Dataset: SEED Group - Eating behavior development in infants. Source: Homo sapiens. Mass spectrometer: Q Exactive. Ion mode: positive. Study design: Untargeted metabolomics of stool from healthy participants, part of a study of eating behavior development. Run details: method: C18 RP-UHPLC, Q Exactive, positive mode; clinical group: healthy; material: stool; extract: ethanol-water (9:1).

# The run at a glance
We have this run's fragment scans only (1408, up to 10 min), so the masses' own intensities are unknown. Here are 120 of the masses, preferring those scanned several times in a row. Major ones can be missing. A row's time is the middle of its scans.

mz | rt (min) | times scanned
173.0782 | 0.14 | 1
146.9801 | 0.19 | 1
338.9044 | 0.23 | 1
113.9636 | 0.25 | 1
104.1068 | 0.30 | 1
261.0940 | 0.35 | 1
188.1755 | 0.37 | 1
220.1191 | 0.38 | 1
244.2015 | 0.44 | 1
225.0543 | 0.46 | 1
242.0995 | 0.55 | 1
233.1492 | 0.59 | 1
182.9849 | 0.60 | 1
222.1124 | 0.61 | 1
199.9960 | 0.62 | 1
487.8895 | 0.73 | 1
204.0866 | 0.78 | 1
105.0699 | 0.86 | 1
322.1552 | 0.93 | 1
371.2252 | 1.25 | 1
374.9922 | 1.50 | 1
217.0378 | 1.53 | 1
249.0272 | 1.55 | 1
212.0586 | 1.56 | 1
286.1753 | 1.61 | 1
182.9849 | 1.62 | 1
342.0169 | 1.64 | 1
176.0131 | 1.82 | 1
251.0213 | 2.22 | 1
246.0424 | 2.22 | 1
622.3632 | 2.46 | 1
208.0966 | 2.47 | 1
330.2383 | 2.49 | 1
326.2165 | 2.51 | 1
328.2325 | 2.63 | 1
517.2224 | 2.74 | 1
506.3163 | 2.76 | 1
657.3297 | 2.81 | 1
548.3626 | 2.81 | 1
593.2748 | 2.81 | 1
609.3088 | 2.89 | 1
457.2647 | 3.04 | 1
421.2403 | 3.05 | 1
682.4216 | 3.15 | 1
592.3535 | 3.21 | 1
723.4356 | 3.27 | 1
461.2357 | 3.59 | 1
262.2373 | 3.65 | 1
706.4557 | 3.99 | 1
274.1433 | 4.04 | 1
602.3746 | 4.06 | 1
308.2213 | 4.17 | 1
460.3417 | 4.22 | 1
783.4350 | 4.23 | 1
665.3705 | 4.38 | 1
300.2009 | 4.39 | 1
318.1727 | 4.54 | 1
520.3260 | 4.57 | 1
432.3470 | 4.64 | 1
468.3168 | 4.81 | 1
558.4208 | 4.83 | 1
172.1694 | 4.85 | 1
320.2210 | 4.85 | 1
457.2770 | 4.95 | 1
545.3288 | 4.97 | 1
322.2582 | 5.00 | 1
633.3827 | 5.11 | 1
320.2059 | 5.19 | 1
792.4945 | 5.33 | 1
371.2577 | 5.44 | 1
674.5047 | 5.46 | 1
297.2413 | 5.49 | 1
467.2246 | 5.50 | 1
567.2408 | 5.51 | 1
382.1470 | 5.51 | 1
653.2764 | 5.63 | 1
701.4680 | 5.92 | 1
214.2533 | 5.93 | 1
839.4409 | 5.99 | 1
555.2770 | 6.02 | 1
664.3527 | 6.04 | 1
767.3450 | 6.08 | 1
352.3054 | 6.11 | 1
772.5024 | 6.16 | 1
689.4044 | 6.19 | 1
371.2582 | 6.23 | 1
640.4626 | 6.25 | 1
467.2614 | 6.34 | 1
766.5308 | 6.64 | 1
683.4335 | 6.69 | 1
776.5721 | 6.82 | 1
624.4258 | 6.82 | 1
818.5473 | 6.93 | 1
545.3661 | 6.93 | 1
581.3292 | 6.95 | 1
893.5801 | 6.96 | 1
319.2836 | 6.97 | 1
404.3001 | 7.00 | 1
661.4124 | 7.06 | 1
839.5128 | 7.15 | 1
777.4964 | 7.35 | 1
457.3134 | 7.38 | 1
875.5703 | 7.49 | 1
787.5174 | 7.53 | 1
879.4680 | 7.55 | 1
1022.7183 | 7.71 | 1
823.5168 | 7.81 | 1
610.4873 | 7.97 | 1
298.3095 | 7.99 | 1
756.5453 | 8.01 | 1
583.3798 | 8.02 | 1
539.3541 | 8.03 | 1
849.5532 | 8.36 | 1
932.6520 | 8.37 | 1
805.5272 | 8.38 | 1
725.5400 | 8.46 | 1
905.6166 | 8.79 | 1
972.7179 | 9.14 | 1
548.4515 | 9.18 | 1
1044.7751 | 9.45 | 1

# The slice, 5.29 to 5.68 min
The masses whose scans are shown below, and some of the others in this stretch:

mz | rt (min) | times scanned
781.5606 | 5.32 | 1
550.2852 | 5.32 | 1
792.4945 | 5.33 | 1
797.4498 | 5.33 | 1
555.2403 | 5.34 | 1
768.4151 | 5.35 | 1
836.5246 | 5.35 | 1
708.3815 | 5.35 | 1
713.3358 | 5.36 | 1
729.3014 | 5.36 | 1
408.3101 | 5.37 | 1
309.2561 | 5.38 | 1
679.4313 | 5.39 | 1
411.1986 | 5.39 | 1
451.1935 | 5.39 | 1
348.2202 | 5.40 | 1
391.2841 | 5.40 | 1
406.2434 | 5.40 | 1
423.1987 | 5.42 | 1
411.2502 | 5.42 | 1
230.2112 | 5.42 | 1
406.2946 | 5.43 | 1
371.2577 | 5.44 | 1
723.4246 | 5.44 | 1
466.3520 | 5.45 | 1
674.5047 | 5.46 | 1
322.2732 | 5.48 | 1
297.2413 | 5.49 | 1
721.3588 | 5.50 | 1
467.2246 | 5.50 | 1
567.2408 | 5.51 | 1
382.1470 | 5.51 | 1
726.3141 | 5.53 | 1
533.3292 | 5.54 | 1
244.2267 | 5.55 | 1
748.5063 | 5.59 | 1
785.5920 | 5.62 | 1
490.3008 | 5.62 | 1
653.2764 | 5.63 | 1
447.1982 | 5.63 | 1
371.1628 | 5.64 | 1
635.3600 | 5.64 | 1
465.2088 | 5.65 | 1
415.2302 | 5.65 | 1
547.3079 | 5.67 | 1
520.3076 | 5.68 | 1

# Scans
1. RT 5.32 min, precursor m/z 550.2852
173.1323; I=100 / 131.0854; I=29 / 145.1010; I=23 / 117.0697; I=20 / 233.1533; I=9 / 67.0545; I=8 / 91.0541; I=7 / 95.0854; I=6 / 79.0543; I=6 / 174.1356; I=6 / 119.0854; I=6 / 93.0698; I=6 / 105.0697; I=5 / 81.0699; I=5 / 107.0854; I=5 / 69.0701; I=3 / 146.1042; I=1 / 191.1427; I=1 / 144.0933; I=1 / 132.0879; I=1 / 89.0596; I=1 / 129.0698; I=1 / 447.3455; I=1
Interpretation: Ion C25H44NO12+, likely [M+NH4]+ of C25H40O12; structure open.
Peak formulas, by exact mass: 67.0545 C5H7+; 79.0543 C6H7+; 81.0699 C6H9+; 91.0541 C7H7+; 93.0698 C7H9+; 95.0854 C7H11+; 105.0697 C8H9+; 107.0854 C8H11+; 117.0697 C9H9+; 119.0854 C9H11+; 131.0854 C10H11+; 145.1010 C11H13+; 173.1323 C13H17+; 233.1533 C15H21O2+

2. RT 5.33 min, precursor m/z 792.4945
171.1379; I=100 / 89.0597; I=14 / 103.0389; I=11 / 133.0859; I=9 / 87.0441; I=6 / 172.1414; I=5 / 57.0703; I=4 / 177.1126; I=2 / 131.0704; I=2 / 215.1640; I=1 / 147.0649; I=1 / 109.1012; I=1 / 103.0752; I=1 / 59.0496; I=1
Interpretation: Ion C36H74NO17+, likely [M+NH4]+ of C36H70O17; structure open. Class: Carboxylic acids and derivatives.
Peak formulas, by exact mass: 87.0441 C4H7O2+; 89.0597 C4H9O2+; 103.0389 C4H7O3+; 171.1379 C10H19O2+

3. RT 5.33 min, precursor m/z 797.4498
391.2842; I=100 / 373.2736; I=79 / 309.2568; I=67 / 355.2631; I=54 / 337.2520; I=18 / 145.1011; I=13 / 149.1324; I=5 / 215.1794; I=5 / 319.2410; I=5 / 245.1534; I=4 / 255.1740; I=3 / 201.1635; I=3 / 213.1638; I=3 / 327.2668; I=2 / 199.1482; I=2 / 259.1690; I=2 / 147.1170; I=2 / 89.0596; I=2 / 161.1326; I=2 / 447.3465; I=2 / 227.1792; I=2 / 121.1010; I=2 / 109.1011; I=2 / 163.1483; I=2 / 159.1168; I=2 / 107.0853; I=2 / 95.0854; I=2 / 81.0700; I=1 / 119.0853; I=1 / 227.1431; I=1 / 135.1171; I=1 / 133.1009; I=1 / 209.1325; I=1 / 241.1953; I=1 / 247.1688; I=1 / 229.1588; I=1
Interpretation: Comes out with scan 2, and the two masses fit one molecule, C36H70O17, as [M+NH4]+ there and [M+Na]+ here. The ion is then C36H70NaO17+.
Peak formulas, by exact mass: 145.1011 C11H13+; 149.1324 C11H17+; 215.1794 C16H23+; 309.2568 C23H33+; 319.2410 C24H31+; 337.2520 C24H33O+; 355.2631 C24H35O2+; 373.2736 C24H37O3+; 391.2842 C24H39O4+

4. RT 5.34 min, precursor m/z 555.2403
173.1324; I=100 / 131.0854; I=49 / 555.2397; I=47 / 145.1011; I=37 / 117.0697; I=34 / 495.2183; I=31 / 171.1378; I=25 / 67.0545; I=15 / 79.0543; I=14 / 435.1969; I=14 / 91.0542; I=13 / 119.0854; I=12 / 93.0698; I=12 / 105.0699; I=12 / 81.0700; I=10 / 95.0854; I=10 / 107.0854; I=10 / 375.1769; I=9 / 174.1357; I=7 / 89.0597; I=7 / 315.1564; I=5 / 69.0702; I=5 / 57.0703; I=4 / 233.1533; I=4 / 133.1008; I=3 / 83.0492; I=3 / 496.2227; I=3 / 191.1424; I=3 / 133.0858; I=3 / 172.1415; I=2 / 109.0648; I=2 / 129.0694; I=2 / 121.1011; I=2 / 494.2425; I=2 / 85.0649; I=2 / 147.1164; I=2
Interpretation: Appears at about the same time as scan 1, and the two masses fit one molecule, C25H40O12, as [M+NH4]+ there and [M+Na]+ here. So this ion is probably C25H40NaO12+.
Peak formulas, by exact mass: 57.0703 C4H9+; 67.0545 C5H7+; 69.0702 C5H9+; 79.0543 C6H7+; 81.0700 C6H9+; 89.0597 C4H9O2+; 91.0542 C7H7+; 93.0698 C7H9+; 95.0854 C7H11+; 105.0699 C8H9+; 107.0854 C8H11+; 117.0697 C9H9+; 119.0854 C9H11+; 131.0854 C10H11+; 145.1011 C11H13+; 171.1378 C10H19O2+; 173.1324 C13H17+; 315.1564 C17H24NaO4+; 375.1769 C19H28NaO6+; 435.1969 C21H32NaO8+; 495.2183 C23H36NaO10+; 555.2397 C25H40NaO12+ precursor

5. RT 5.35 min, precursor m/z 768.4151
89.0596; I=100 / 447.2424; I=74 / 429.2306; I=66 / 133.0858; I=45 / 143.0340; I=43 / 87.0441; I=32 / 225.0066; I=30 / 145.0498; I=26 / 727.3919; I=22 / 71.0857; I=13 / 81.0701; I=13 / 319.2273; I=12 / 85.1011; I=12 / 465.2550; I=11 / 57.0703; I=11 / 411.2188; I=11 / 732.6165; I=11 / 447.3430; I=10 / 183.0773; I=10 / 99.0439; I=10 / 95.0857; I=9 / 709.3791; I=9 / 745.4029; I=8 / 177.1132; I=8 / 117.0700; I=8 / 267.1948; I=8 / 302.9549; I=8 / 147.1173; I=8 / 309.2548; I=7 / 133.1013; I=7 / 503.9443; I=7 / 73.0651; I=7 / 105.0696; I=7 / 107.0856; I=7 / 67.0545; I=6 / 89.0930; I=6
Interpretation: By mass alone: 147.1173 C11H15+, 117.0700 C9H9+, 107.0856 C8H11+, 105.0696 C8H9+, 99.0439 C5H7O2+, 95.0857 C7H11+, 89.0596 C4H9O2+, 87.0441 C4H7O2+, 85.1011 C6H13+, 81.0701 C6H9+, 73.0651 C4H9O+, 71.0857 C5H11+, 67.0545 C5H7+, 57.0703 C4H9+. Commonly read as 89.0596 (polyethylene glycol unit), though other structures fit.

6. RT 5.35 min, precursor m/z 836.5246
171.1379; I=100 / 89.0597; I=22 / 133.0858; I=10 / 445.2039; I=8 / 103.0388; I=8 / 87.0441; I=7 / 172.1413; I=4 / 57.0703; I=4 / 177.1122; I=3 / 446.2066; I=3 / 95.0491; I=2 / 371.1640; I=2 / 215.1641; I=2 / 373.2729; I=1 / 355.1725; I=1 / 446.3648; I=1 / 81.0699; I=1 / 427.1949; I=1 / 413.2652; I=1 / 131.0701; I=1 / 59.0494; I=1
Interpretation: Ion C38H78NO18+, likely [M+NH4]+ of C38H74O18; structure open. Class: Carboxylic acids and derivatives.
Possible structures for C38H74O18 [M+NH4]+ (probability): 0.09 CCCCCCCC(=O)OCCOCCOCCOCCOCCOCCOCCOCCOCCOCCOCCOCCOCCOCCOCC(=O)O (in silico); 0.04 CC(C)(C)OC(=O)COCCOCCOCCOCCOCCOCCOCCOCCOCCOCCOCCOCCOCCOCC(=O)OC(C)(C)C; 0.03 CCCCC(CC)C(=O)OCCOCCOCCOCCOCCOCCOCCOCCOCCOCCOCCOCCOCCOCCOCC(=O)O (in silico); 0.84 not listed
Peak formulas, by exact mass: 87.0441 C4H7O2+; 89.0597 C4H9O2+; 103.0388 C4H7O3+; 171.1379 C10H19O2+

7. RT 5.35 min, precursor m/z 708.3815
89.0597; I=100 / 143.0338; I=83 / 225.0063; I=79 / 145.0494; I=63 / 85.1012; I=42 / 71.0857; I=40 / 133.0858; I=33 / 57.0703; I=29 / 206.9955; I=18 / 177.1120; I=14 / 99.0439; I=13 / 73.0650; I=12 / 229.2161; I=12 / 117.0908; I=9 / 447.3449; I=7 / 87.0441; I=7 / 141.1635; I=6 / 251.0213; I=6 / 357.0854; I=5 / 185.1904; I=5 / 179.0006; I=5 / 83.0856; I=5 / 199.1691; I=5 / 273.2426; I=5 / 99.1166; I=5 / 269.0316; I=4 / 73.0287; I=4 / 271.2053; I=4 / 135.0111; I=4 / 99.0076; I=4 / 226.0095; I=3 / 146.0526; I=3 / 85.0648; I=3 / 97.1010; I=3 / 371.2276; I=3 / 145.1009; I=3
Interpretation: By mass alone: 141.1635 C10H21+, 117.0908 C6H13O2+, 99.0439 C5H7O2+, 89.0597 C4H9O2+, 87.0441 C4H7O2+, 85.1012 C6H13+, 83.0856 C6H11+, 73.0650 C4H9O+, 71.0857 C5H11+, 57.0703 C4H9+. Commonly read as 89.0597 (polyethylene glycol unit), though other structures fit.

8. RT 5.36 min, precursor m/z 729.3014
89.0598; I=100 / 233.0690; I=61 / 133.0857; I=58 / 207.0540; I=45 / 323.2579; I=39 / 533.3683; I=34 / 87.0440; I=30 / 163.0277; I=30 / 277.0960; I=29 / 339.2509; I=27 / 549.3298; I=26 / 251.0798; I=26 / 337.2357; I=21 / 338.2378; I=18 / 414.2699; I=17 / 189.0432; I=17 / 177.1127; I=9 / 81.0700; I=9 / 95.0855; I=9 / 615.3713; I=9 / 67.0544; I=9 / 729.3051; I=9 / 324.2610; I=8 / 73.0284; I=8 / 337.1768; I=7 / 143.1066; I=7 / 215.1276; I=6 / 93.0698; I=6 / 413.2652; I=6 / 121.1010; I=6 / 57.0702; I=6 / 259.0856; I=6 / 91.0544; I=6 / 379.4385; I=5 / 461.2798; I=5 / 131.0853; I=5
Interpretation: By mass alone: 143.1066 C8H15O2+, 131.0853 C10H11+, 121.1010 C9H13+, 95.0855 C7H11+, 93.0698 C7H9+, 91.0544 C7H7+, 89.0598 C4H9O2+, 87.0440 C4H7O2+, 81.0700 C6H9+, 73.0284 C3H5O2+, 67.0544 C5H7+, 57.0702 C4H9+. Commonly read as 89.0598 (polyethylene glycol unit), though other structures fit.

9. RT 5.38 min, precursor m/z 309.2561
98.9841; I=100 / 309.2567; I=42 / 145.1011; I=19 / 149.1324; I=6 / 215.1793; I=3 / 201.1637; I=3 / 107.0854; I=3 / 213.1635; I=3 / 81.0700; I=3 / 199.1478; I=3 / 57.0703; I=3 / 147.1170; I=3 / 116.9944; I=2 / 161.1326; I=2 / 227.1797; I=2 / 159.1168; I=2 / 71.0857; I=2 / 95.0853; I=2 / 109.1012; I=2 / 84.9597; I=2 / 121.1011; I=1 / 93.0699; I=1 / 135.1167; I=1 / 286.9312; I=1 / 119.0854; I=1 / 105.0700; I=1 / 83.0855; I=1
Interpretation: Tentative composition C23H33+. May be an in-source fragment. Some main peaks are unassigned, so the spectrum may be mixed.

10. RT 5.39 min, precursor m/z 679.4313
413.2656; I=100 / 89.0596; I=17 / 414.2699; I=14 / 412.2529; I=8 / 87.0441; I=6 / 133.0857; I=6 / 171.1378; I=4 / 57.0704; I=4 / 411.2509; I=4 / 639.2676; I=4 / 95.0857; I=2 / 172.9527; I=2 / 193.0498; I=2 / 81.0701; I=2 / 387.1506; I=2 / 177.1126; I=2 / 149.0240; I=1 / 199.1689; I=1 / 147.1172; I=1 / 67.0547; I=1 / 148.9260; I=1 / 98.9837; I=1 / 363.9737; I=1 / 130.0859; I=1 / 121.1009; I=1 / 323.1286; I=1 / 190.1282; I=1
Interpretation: By mass alone: 89.0596 C4H9O2+, 87.0441 C4H7O2+. Commonly read as 89.0596 (polyethylene glycol unit), though other structures fit. Formula candidates: C38H64O8P+, score 0.40.

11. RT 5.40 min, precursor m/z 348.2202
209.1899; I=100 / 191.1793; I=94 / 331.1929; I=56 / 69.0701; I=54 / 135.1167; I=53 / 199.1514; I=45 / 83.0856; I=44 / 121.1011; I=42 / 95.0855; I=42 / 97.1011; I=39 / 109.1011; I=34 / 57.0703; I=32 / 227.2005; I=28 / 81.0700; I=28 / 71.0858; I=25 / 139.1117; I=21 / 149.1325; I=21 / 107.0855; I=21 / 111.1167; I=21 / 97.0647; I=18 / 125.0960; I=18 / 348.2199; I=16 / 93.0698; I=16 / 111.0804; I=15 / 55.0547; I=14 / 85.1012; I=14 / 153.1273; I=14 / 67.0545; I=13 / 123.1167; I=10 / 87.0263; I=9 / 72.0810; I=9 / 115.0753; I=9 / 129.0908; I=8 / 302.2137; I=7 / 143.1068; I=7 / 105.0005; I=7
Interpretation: The ion is C17H34NO4S+.
Peak formulas, by exact mass: 55.0547 C4H7+; 57.0703 C4H9+; 67.0545 C5H7+; 69.0701 C5H9+; 71.0858 C5H11+; 72.0810 C4H10N+; 81.0700 C6H9+; 83.0856 C6H11+; 85.1012 C6H13+; 87.0263 C4H7S+; 93.0698 C7H9+; 95.0855 C7H11+; 97.0647 C6H9O+; 97.1011 C7H13+; 105.0005 C3H5O2S+; 107.0855 C8H11+; 109.1011 C8H13+; 111.0804 C7H11O+; 111.1167 C8H15+; 115.0753 C6H11O2+; 121.1011 C9H13+; 123.1167 C9H15+; 125.0960 C8H13O+; 129.0908 C7H13O2+; 135.1167 C10H15+; 139.1117 C9H15O+; 143.1068 C8H15O2+; 149.1325 C11H17+; 153.1273 C10H17O+; 191.1793 C14H23+; 199.1514 C12H23S+; 209.1899 C14H25O+; 227.2005 C14H27O2+; 302.2137 C16H32NO2S+; 331.1929 C17H31O4S+; 348.2199 C17H34NO4S+ precursor

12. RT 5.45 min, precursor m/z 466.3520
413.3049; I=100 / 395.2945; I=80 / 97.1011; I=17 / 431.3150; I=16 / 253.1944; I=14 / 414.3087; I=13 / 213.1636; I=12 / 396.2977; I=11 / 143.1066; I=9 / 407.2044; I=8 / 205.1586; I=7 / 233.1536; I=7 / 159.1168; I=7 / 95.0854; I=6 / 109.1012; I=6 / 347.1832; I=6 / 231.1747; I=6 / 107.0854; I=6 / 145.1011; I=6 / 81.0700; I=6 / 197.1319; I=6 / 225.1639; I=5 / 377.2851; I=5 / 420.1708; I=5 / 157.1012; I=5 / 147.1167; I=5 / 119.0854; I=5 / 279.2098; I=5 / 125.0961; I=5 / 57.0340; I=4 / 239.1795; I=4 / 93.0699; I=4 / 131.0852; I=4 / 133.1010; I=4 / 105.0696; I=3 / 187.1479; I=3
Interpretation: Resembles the [M+NH4]+ spectrum of trihydroxycholestanoic acid (CC(CCCC(C)C1CCC2C3C(O)CC4CC(O)CCC4(C)C3CC(O)C12C)C(=O)O, m/z 468.3684); the precursor differs by -H2. So [M+NH4]+ of C27H44O5. Suggests two fewer hydrogens (one more ring or double bond). The scaffold is a hypothesis.
Peak formulas, by exact mass: 81.0700 C6H9+; 93.0699 C7H9+; 95.0854 C7H11+; 97.1011 C7H13+; 105.0696 C8H9+; 107.0854 C8H11+; 109.1012 C8H13+; 119.0854 C9H11+; 131.0852 C10H11+; 145.1011 C11H13+; 147.1167 C11H15+; 157.1012 C12H13+; 159.1168 C12H15+; 187.1479 C14H19+; 197.1319 C15H17+; 213.1636 C16H21+; 225.1639 C17H21+; 233.1536 C15H21O2+; 239.1795 C18H23+; 253.1944 C19H25+; 377.2851 C27H37O+; 395.2945 C27H39O2+; 413.3049 C27H41O3+; 431.3150 C27H43O4+

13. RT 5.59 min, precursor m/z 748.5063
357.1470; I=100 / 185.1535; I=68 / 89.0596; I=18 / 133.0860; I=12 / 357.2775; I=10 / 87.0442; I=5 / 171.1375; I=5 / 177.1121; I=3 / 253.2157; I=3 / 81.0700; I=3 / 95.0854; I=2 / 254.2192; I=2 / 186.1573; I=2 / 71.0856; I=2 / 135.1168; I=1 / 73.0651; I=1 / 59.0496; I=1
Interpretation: By mass alone: 89.0596 C4H9O2+. Commonly read as 89.0596 (polyethylene glycol unit), though other structures fit. Formula candidates: C35H74NO15+, score 0.09.

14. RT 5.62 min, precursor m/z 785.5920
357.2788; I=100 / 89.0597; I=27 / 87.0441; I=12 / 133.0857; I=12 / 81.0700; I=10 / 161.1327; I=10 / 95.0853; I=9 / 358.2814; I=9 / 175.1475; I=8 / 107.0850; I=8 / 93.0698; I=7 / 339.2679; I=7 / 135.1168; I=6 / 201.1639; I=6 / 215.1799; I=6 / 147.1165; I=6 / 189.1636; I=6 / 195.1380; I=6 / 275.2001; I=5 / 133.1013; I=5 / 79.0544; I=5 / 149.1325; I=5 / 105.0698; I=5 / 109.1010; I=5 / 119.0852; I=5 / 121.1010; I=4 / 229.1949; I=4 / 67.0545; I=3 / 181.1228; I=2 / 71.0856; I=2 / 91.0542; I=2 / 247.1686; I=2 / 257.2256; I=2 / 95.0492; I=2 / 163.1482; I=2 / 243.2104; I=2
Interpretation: The ion is C48H81O8+.
Possible structures for C24H40O4 [2M+H]+ (probability): 0.08 ChenoDeoxyCholic acid, CC(CCC(=O)O)C1CCC2C3C(O)CC4CC(O)CCC4(C)C3CCC12C; 0.05 Hyodeoxycholic acid, CC(CCC(=O)O)C1CCC2C3CC(O)C4CC(O)CCC4(C)C3CCC12C; 0.87 not listed
Peak formulas, by exact mass: 79.0544 C6H7+; 81.0700 C6H9+; 87.0441 C4H7O2+; 93.0698 C7H9+; 95.0853 C7H11+; 105.0698 C8H9+; 107.0850 C8H11+; 109.1010 C8H13+; 119.0852 C9H11+; 121.1010 C9H13+; 135.1168 C10H15+; 147.1165 C11H15+; 149.1325 C11H17+; 161.1327 C12H17+; 175.1475 C13H19+; 189.1636 C14H21+; 195.1380 C12H19O2+; 201.1639 C15H21+; 215.1799 C16H23+; 229.1949 C17H25+; 275.2001 C18H27O2+; 339.2679 C24H35O+; 357.2788 C24H37O2+

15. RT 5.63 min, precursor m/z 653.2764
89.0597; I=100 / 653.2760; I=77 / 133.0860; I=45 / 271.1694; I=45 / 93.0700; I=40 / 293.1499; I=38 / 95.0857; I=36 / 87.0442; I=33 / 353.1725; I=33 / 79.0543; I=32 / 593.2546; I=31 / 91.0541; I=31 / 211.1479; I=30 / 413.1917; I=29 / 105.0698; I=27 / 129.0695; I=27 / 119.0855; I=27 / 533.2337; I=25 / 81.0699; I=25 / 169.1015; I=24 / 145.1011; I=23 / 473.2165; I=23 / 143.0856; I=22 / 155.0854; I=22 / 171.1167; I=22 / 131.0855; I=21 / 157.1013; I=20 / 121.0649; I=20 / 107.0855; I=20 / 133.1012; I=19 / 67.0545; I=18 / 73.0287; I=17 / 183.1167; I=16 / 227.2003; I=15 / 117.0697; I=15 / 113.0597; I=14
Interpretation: Neutral losses: C2H4O2 to 593.2546. By mass alone: 171.1167 C13H15+, 169.1015 C13H13+, 157.1013 C12H13+, 155.0854 C12H11+, 145.1011 C11H13+, 143.0856 C11H11+, 131.0855 C10H11+, 129.0695 C10H9+, 121.0649 C8H9O+, 119.0855 C9H11+, 117.0697 C9H9+, 113.0597 C6H9O2+, 107.0855 C8H11+, 105.0698 C8H9+, 95.0857 C7H11+, 93.0700 C7H9+, 91.0541 C7H7+, 89.0597 C4H9O2+, 87.0442 C4H7O2+, 81.0699 C6H9+, 79.0543 C6H7+, 73.0287 C3H5O2+, 67.0545 C5H7+. Commonly read as 91.0541 (benzyl or tropylium), 89.0597 (polyethylene glycol unit), though other structures fit. Formula candidates: C25H50O17P+, score 0.16.

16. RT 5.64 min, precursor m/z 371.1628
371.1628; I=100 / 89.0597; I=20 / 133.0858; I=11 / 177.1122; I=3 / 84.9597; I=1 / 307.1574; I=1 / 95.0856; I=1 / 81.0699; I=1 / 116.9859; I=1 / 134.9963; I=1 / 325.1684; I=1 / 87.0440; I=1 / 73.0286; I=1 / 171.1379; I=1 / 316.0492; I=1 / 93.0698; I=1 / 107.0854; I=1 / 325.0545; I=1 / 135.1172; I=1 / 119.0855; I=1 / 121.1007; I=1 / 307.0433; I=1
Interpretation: By mass alone: 171.1379 C10H19O2+, 95.0856 C7H11+, 93.0698 C7H9+, 89.0597 C4H9O2+, 87.0440 C4H7O2+, 81.0699 C6H9+, 73.0286 C3H5O2+. Commonly read as 89.0597 (polyethylene glycol unit), though other structures fit.

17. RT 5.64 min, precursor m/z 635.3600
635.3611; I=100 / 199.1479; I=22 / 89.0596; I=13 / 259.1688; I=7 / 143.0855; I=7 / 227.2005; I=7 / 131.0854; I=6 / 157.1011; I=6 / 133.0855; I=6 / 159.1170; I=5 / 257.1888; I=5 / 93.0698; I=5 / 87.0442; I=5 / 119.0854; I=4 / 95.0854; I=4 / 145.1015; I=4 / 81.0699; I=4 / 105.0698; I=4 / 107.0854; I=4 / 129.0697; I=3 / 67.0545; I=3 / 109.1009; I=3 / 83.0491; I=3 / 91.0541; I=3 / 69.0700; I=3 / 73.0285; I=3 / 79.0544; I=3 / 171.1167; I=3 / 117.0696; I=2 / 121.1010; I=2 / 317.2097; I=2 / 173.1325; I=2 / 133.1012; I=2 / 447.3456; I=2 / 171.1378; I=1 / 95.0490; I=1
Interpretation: Ion C29H56NaO13+, likely [M+Na]+ of C29H56O13; structure open. Class: Carboxylic acids and derivatives. This ion alone may not settle the call.
Peak formulas, by exact mass: 67.0545 C5H7+; 69.0700 C5H9+; 73.0285 C3H5O2+; 79.0544 C6H7+; 81.0699 C6H9+; 83.0491 C5H7O+; 87.0442 C4H7O2+; 89.0596 C4H9O2+; 91.0541 C7H7+; 93.0698 C7H9+; 95.0490 C6H7O+; 95.0854 C7H11+; 105.0698 C8H9+; 107.0854 C8H11+; 109.1009 C8H13+; 117.0696 C9H9+; 119.0854 C9H11+; 121.1010 C9H13+; 129.0697 C10H9+; 131.0854 C10H11+; 143.0855 C11H11+; 145.1015 C11H13+; 157.1011 C12H13+; 159.1170 C12H15+; 171.1167 C13H15+; 171.1378 C10H19O2+; 173.1325 C13H17+; 199.1479 C15H19+; 227.2005 C14H27O2+; 257.1888 C18H25O+; 259.1688 C17H23O2+; 635.3611 C29H56NaO13+ precursor

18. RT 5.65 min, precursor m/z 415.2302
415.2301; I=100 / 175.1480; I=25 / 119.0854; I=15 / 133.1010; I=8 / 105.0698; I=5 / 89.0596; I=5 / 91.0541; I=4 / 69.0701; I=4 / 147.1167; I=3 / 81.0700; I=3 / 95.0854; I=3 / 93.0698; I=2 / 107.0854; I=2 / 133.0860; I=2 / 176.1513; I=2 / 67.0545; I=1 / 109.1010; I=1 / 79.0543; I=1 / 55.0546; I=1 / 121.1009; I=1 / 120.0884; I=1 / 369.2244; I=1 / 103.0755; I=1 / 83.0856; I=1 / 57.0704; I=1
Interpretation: Ion C21H35O8+, likely [M+H]+ of C21H34O8; structure open.
Possible structures for C21H34O8 [M+H]+ (probability): 0.11 CC(=O)OC(C)C=CC1=C(C)CC(OC2OC(CO)C(O)C(O)C2O)CC1(C)C (in silico); 0.89 not listed
Peak formulas, by exact mass: 55.0546 C4H7+; 67.0545 C5H7+; 69.0701 C5H9+; 79.0543 C6H7+; 81.0700 C6H9+; 89.0596 C4H9O2+; 91.0541 C7H7+; 93.0698 C7H9+; 95.0854 C7H11+; 105.0698 C8H9+; 107.0854 C8H11+; 109.1010 C8H13+; 119.0854 C9H11+; 121.1009 C9H13+; 147.1167 C11H15+; 175.1480 C13H19+; 415.2301 C21H35O8+ precursor

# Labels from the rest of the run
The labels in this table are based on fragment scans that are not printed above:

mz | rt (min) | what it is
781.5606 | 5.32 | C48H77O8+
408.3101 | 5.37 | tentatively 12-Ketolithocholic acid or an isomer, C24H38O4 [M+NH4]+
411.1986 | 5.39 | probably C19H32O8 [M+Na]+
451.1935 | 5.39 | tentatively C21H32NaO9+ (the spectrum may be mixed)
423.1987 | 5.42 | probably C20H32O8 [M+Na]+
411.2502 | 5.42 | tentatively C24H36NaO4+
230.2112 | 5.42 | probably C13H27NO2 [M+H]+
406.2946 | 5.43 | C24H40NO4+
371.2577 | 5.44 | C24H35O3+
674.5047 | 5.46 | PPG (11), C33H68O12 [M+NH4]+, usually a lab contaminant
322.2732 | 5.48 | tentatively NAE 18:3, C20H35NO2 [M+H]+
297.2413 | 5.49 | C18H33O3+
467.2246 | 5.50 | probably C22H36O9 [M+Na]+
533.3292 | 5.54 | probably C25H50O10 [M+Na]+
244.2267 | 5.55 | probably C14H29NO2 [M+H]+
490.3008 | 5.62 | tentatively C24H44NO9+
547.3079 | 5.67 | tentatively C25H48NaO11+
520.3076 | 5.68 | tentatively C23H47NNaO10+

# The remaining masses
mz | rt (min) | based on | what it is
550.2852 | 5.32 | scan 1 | probably C25H40O12 [M+NH4]+
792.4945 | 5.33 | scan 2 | probably C36H70O17 [M+NH4]+
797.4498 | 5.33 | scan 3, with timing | probably [M+Na]+ of the molecule that gives 792.4945 (C36H70O17)
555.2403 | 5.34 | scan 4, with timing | probably [M+Na]+ of the molecule that gives 550.2852 (C25H40O12)
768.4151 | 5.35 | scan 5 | unassigned
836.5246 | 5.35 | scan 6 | probably C38H74O18 [M+NH4]+
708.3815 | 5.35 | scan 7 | unassigned
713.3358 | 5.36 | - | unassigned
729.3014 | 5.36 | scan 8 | unassigned
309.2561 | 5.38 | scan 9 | tentatively C23H33+ (the spectrum may be mixed)
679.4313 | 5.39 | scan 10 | unassigned
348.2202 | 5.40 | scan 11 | C17H34NO4S+
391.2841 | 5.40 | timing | probably [M+H]+ of the molecule that gives 408.3101 (tentatively 12-Ketolithocholic acid or an isomer)
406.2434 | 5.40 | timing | probably [M+NH4]+ of the molecule that gives 411.1986 (C19H32O8)
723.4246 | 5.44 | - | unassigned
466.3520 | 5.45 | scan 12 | probably C27H44O5 [M+NH4]+
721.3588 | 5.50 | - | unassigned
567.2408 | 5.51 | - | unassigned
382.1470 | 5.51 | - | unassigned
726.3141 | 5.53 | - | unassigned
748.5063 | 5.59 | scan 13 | unassigned
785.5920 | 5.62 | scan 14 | C48H81O8+
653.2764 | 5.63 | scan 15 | unassigned
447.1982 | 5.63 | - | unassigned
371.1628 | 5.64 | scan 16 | unassigned
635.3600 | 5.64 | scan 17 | probably C29H56O13 [M+Na]+
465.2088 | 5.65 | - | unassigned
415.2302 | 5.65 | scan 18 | probably C21H34O8 [M+H]+

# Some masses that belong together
- At 5.32 min, 2 masses probably come from one molecule, C25H40O12: 550.2852 [M+NH4]+ and 555.2403 [M+Na]+.
- At 5.33 min, 2 masses probably come from one molecule, C36H70O17: 792.4945 [M+NH4]+ and 797.4498 [M+Na]+.
- At 5.37 min, 2 masses probably come from one molecule, tentatively 12-Ketolithocholic acid or an isomer (C24H38O4): 408.3101 [M+NH4]+ and 391.2841 [M+H]+.
- At 5.39 min, 2 masses probably come from one molecule, C19H32O8: 411.1986 [M+Na]+ and 406.2434 [M+NH4]+.